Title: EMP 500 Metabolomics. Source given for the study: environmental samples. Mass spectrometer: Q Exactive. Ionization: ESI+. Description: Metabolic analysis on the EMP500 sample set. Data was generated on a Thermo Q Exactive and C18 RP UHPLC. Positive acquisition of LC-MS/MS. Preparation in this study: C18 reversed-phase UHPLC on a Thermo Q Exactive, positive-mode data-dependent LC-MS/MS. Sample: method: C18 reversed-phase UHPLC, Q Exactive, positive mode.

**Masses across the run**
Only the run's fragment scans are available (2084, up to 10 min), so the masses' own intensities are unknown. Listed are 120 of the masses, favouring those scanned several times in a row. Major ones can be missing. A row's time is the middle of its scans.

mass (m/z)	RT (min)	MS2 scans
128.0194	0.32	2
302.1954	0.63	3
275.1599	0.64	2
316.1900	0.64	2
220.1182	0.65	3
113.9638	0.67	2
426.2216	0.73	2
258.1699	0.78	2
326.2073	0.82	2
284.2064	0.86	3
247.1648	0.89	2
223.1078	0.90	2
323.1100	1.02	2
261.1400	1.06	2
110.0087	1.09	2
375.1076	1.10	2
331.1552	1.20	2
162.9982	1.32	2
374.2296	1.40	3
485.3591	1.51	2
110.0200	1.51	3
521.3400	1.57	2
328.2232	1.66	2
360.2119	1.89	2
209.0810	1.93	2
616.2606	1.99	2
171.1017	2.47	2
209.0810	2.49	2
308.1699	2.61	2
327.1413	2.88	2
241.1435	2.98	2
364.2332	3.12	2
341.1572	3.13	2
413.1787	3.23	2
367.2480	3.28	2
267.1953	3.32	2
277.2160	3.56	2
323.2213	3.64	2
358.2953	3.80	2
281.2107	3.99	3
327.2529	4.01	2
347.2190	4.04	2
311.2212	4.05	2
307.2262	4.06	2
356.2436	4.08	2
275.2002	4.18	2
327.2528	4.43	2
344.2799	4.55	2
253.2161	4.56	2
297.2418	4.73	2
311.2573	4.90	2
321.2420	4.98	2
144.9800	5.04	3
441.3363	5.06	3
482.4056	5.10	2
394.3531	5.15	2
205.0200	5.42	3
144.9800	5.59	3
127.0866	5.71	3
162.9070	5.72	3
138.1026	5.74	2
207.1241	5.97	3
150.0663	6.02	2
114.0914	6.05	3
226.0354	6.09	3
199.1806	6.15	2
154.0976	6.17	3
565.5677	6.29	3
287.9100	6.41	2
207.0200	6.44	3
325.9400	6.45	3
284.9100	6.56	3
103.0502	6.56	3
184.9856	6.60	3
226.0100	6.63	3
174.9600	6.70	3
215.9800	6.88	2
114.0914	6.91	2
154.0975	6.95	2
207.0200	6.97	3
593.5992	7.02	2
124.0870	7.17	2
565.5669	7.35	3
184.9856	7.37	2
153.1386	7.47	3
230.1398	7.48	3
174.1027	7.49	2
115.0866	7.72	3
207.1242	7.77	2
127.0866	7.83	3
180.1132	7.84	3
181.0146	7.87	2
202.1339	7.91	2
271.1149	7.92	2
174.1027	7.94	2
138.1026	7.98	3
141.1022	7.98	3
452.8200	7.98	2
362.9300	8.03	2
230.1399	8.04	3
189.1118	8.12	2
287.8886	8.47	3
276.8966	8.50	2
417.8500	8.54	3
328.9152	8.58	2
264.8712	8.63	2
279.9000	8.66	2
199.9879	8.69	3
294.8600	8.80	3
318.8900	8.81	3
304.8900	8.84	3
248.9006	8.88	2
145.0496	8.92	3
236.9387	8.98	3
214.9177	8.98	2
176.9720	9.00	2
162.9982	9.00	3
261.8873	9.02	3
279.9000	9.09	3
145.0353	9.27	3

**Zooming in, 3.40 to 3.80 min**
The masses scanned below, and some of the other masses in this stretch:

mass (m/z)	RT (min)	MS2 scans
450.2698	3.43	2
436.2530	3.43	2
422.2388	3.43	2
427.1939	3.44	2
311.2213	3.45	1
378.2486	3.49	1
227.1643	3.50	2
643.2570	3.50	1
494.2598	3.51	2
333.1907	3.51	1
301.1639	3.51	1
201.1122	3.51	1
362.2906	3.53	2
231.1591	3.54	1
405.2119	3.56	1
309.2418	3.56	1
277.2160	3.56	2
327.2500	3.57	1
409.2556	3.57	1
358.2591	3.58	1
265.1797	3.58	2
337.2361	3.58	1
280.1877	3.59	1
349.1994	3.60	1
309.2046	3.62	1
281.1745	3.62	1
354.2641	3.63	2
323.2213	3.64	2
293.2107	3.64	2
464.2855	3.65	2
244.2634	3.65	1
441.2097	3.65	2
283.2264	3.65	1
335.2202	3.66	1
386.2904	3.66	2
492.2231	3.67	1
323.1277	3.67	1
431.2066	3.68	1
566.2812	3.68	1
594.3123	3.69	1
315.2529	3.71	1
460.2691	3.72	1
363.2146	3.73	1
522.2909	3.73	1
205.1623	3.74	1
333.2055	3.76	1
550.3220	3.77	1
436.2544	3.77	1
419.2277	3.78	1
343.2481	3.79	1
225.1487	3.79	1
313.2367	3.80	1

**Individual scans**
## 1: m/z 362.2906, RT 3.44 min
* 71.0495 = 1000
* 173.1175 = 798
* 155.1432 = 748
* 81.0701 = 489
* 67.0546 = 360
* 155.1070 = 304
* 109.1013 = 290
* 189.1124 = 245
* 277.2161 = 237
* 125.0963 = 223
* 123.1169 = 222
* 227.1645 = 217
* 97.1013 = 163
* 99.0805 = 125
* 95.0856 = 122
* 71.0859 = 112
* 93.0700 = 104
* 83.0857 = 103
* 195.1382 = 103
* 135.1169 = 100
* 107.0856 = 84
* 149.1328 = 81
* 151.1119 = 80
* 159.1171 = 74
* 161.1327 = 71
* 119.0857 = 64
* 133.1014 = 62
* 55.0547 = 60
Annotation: Tentatively the lipid FA 19:1;O3 (C19H36O5, [M+NH4]+).

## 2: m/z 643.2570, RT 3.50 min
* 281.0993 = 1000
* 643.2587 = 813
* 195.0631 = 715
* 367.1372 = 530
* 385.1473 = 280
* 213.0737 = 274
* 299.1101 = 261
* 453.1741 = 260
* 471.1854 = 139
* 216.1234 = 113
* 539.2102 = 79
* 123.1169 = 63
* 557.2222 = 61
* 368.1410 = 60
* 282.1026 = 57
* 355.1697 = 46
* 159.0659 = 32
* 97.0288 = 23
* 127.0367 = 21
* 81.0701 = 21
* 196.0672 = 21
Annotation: Likely CC(O)CC(=O)OC(C)CC(=O)OC(C)CC(=O)OC(C)CC(=O)OC(C)CC(=O)OC(C)CC(=O)OC(C)CC(=O)O (C28H44O15, [M+Na]+).
Candidates for C28H44O15 [M+Na]+, with the chance of each: CC(O)CC(=O)OC(C)CC(=O)OC(C)CC(=O)OC(C)CC(=O)OC(C)CC(=O)OC(C)CC(=O)OC(C)CC(=O)O: 0.79 | something else: 0.21

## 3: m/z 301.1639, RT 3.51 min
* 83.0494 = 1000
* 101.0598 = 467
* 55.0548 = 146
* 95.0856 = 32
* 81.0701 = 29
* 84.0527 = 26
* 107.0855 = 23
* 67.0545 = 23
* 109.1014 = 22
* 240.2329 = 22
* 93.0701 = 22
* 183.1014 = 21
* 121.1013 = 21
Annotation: Ion formula probably C15H25O6+.
Candidates for C15H24O6 [M+H]+, with the chance of each: 4,8,12-triethyl-1,5,9-trioxacyclododecane-2,6,10-trione, CCC1CC(=O)OC(CC)CC(=O)OC(CC)CC(=O)O1: 0.10 | 1,7,13-trioxacyclooctadecane-2,8,14-trione, O=C1CCCCOC(=O)CCCCOC(=O)CCCCO1: 0.04 | something else: 0.86

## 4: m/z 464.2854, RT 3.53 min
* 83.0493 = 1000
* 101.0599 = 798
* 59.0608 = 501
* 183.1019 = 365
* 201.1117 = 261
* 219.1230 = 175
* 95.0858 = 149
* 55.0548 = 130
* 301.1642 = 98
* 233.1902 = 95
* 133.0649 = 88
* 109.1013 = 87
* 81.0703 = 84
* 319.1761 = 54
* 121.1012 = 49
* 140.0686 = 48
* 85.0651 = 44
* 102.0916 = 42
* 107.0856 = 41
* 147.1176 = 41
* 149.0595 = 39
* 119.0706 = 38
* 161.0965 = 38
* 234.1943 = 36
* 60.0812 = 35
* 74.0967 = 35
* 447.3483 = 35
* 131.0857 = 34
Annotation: Likely formula C22H38O9 ([M+NH4]+, ion C22H42NO9+).

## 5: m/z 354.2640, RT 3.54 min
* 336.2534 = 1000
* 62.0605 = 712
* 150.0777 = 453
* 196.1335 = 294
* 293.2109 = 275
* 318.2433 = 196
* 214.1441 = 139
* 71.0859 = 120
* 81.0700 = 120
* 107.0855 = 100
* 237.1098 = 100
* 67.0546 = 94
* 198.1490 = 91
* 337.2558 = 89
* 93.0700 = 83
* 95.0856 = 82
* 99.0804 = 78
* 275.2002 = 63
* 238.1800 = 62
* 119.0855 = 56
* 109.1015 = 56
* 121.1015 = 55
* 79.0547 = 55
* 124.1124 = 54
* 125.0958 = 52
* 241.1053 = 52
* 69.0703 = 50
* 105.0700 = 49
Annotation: Tentatively the lipid NAE 18:3;O2 (C20H35NO4, [M+H]+).

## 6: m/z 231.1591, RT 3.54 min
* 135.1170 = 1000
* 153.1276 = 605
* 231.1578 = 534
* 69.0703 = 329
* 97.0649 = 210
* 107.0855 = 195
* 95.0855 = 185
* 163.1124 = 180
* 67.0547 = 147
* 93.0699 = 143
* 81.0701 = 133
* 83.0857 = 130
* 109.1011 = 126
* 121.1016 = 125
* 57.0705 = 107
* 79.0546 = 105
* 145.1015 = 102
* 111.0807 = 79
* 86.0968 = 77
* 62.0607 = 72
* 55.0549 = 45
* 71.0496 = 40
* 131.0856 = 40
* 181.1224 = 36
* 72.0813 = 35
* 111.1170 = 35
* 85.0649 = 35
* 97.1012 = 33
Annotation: Tentatively 11-methoxy-11-oxoundecanoic acid, COC(=O)CCCCCCCCCC(=O)O or a related isomer (C12H22O4, [M+H]+).
Candidates for C12H22O4 [M+H]+, with the chance of each: 11-methoxy-11-oxoundecanoic acid, COC(=O)CCCCCCCCCC(=O)O: 0.22 | Dodecanedioic acid, O=C(O)CCCCCCCCCCC(=O)O: 0.13 | something else: 0.65

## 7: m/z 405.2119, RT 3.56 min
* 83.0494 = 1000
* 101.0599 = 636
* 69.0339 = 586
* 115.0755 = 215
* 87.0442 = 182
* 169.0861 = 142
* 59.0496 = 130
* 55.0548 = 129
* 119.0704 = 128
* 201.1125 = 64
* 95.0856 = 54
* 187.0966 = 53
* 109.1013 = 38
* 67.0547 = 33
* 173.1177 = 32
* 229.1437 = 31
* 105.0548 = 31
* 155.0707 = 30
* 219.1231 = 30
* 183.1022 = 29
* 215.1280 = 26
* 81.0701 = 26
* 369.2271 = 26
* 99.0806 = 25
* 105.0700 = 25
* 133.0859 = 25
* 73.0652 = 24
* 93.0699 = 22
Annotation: Ion formula probably C19H33O9+.

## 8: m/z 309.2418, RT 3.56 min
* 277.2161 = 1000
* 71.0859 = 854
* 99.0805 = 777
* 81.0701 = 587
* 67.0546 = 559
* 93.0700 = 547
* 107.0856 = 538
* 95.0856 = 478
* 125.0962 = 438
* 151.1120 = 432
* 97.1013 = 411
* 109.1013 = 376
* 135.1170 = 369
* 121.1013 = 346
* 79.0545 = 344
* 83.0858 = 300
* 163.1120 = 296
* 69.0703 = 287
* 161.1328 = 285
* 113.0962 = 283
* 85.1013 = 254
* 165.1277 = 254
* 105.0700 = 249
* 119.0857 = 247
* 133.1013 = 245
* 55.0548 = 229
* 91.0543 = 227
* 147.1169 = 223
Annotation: Comes out with scan 1, and the two masses fit one molecule, C19H36O5, as [M+NH4]+ there and [M+H-2H2O]+ here. Without that clue: Tentatively the lipid FA 18:3;O methyl ester (C19H32O3, [M+H]+).

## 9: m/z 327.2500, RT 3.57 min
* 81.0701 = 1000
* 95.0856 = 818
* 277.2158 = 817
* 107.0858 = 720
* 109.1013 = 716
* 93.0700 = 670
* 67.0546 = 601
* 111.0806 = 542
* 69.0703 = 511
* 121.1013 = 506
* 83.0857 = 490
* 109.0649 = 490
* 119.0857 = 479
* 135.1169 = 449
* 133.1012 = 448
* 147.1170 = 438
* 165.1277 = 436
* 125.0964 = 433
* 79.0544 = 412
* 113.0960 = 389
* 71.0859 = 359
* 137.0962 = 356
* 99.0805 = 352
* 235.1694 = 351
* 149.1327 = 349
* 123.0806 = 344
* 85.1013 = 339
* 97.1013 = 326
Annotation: Likely formula C19H34O4 ([M+H]+, ion C19H35O4+).

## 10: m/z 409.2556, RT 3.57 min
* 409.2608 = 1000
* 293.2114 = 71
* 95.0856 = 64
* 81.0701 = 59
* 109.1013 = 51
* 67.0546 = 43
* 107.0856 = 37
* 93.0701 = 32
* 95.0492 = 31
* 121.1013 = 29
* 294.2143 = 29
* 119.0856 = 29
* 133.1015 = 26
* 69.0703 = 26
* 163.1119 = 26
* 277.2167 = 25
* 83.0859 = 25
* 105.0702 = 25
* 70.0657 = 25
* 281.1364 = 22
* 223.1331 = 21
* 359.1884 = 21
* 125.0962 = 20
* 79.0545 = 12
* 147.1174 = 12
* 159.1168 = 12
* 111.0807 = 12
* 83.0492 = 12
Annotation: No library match. No confident formula. Fragments with one fitting formula: 109.1013 C8H13+, 107.0856 C8H11+, 95.0856 C7H11+, 81.0701 C6H9+, 67.0546 C5H7+.

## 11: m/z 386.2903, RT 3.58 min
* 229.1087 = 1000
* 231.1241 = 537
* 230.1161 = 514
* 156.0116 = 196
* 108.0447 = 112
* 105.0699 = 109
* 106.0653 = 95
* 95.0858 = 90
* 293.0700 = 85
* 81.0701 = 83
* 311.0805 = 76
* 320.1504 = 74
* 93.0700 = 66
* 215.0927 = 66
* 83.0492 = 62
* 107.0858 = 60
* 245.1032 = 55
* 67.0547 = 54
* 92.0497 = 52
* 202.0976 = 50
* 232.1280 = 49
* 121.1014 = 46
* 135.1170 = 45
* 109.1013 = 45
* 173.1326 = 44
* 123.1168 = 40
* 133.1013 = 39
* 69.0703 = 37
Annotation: The ion is C21H40NO5+. This scan alone may not settle the call.

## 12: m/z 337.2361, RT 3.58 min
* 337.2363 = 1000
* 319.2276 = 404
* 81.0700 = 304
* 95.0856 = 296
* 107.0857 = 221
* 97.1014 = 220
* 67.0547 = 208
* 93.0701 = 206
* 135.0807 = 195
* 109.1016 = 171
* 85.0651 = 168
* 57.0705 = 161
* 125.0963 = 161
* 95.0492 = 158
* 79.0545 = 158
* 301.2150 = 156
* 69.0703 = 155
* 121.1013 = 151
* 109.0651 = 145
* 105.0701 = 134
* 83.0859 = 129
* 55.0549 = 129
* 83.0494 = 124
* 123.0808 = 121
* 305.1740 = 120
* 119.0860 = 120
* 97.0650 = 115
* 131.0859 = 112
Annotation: The ion is C20H33O4+. This scan alone may not settle the call.

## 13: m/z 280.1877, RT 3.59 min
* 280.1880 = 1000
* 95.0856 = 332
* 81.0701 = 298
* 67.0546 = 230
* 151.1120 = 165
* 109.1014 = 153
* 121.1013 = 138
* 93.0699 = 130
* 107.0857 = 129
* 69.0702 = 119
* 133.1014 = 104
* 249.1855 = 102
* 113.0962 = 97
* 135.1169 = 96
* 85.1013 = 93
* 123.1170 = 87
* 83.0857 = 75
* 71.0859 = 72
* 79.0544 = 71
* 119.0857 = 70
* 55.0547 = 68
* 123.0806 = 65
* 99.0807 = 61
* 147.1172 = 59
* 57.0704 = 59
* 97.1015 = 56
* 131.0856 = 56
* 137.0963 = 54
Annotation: Ion formula probably C14H27NNaO3+. This ion alone may not settle the call.

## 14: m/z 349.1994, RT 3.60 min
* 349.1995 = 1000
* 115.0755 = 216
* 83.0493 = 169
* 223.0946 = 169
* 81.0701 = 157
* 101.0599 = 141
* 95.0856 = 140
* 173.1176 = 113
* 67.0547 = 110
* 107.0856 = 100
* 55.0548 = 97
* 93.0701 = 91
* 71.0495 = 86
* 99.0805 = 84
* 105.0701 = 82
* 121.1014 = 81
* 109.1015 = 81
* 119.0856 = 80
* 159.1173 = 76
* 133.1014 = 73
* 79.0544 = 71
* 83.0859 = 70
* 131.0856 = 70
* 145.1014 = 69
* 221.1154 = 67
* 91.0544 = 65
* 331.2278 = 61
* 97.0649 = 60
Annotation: Ion formula probably C20H29O5+. This scan alone may not settle the call.

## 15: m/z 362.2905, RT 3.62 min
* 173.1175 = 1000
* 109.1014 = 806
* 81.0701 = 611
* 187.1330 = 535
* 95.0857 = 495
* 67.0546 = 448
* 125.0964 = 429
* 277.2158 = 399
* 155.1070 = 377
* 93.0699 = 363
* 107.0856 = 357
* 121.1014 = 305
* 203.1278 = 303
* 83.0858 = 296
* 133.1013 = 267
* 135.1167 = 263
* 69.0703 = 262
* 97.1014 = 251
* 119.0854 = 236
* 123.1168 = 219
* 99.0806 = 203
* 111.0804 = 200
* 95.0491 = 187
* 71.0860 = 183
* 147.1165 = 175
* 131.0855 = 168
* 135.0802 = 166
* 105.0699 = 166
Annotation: Likely formula C19H36O5 ([M+NH4]+, ion C19H40NO5+).

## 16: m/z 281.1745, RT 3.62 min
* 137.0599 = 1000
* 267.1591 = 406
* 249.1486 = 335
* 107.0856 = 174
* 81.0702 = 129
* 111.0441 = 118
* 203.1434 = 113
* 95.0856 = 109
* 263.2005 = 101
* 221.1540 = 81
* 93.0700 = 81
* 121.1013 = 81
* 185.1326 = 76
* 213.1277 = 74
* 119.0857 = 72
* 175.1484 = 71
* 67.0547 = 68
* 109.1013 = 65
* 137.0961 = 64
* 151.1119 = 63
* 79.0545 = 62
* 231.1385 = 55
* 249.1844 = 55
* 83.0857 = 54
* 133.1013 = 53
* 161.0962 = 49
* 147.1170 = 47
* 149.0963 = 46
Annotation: Likely formula C16H24O4 ([M+H]+, ion C16H25O4+).

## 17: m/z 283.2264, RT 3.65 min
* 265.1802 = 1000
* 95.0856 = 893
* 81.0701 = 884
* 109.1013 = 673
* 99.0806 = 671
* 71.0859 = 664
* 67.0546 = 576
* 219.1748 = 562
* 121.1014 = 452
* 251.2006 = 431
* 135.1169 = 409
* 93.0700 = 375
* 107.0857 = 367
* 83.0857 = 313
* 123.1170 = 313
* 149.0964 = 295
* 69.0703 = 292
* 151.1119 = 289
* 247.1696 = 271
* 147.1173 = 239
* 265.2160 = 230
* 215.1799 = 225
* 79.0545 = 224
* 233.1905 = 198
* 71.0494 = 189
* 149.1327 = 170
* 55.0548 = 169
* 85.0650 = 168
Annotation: The ion is C17H31O3+.

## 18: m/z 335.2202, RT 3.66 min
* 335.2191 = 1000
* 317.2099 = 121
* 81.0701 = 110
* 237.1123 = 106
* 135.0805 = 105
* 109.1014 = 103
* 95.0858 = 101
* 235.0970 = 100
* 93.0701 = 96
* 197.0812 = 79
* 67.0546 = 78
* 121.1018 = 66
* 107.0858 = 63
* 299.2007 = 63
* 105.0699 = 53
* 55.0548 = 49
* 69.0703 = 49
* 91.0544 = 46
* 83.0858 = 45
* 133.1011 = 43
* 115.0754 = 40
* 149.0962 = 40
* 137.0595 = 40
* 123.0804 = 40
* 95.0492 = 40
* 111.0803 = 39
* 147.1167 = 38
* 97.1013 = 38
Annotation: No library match. No confident formula. Precursor loses H2O to 317.2099, 2 H2O to 299.2007. Fragments with one fitting formula: 109.1014 C8H13+, 95.0858 C7H11+, 93.0701 C7H9+, 81.0701 C6H9+, 67.0546 C5H7+.

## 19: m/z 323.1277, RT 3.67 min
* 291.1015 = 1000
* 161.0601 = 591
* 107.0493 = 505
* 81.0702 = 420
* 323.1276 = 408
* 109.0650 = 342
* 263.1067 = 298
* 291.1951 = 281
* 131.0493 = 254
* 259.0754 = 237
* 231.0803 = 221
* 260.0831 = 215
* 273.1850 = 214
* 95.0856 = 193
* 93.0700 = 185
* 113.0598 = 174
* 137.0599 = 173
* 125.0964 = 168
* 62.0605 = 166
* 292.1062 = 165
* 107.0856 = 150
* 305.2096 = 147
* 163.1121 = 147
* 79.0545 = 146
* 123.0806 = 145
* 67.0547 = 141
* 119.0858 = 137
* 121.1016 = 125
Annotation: Ion formula probably C20H19O4+.

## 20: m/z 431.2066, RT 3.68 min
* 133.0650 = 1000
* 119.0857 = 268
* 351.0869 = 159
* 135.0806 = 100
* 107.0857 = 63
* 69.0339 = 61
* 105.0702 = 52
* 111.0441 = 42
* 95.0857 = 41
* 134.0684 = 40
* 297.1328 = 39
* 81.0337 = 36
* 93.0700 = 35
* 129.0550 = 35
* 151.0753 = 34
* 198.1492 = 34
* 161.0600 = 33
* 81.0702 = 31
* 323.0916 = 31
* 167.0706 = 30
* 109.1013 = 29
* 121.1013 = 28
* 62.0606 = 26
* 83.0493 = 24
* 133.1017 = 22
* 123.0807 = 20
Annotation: Ion formula probably C24H31O7+.

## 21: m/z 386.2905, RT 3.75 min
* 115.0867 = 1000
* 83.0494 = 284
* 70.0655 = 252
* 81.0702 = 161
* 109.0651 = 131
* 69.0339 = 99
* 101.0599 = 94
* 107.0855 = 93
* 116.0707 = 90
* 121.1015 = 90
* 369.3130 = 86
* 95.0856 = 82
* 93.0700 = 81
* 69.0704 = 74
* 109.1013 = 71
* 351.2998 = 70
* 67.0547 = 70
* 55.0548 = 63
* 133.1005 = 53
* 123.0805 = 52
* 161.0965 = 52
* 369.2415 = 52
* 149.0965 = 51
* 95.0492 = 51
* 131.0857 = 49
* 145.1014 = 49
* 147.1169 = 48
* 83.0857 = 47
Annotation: The ion is C21H40NO5+. This scan alone may not settle the call. Much of the strong signal is not assigned to this ion.

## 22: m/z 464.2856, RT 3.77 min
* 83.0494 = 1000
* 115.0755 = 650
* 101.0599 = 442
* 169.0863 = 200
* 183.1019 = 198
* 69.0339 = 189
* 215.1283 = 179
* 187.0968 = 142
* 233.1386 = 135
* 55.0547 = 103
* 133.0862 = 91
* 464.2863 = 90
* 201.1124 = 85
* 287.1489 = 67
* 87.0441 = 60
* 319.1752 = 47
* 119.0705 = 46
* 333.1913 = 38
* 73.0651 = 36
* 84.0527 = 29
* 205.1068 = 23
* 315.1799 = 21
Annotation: Tentatively CCCCC(O)CC(=O)OC(CCC)CC(=O)OC(CC)CC(=O)OC(C)CC(=O)O or a related isomer (C22H38O9, [M+NH4]+).

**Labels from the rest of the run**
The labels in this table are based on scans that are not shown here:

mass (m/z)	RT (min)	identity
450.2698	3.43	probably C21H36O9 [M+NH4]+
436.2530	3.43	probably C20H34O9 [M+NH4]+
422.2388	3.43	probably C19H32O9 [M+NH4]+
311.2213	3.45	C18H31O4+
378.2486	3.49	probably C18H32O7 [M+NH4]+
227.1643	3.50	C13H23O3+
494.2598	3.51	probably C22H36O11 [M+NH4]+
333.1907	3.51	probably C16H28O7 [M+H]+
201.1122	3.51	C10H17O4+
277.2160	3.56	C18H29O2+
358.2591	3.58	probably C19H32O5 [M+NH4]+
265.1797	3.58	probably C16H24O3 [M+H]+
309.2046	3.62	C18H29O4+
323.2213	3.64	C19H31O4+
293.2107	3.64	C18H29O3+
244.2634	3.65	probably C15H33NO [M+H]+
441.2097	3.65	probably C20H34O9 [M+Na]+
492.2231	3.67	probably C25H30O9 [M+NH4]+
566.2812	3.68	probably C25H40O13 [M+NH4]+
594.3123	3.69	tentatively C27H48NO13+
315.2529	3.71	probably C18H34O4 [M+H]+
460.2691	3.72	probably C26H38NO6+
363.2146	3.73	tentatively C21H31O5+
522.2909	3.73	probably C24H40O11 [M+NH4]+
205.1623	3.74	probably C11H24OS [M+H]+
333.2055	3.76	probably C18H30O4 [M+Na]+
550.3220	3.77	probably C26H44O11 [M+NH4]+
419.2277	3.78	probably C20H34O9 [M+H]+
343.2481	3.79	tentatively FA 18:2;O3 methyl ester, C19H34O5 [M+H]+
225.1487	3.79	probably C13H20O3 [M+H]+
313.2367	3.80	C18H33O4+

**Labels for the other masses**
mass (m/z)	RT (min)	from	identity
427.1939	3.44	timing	probably [M+Na]+ of the molecule that gives 422.2388 (C19H32O9)
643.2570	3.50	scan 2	likely CC(O)CC(=O)OC(C)CC(=O)OC(C)CC(=O)OC(C)CC(=O)OC(C)CC(=O)OC(C)CC(=O)OC(C)CC(=O)O, C28H44O15 [M+Na]+, usually a lab contaminant
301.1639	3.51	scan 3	tentatively C15H25O6+
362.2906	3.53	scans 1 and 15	tentatively FA 19:1;O3, C19H36O5 [M+NH4]+
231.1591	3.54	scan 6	tentatively 11-methoxy-11-oxoundecanoic acid or an isomer, C12H22O4 [M+H]+
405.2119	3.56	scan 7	tentatively C19H33O9+
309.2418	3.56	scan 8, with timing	tentatively FA 18:3;O methyl ester, C19H32O3 [M+H]+, though it may just be [M+H-2H2O]+ of the molecule that gives 362.2906 (tentatively FA 19:1;O3)
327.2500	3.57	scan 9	probably C19H34O4 [M+H]+
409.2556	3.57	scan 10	unassigned
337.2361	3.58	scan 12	probably C20H33O4+
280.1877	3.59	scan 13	tentatively C14H27NNaO3+
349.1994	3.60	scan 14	tentatively C20H29O5+
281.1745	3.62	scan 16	probably C16H24O4 [M+H]+
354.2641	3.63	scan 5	tentatively NAE 18:3;O2, C20H35NO4 [M+H]+
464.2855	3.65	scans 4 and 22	tentatively CCCCC(O)CC(=O)OC(CCC)CC(=O)OC(CC)CC(=O)OC(C)CC(=O)O or an isomer, C22H38O9 [M+NH4]+
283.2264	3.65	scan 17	C17H31O3+
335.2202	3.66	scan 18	unassigned
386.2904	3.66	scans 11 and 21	probably C21H40NO5+
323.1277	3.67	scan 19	tentatively C20H19O4+
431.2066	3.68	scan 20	tentatively C24H31O7+
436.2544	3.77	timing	probably [M+NH4]+ of the molecule that gives 419.2277 (C20H34O9)

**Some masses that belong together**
- At 3.43 min, 2 masses probably come from one molecule, C19H32O9: 422.2388 [M+NH4]+ and 427.1939 [M+Na]+.
- At 3.78 min, 2 masses probably come from one molecule, C20H34O9: 419.2277 [M+H]+ and 436.2544 [M+NH4]+.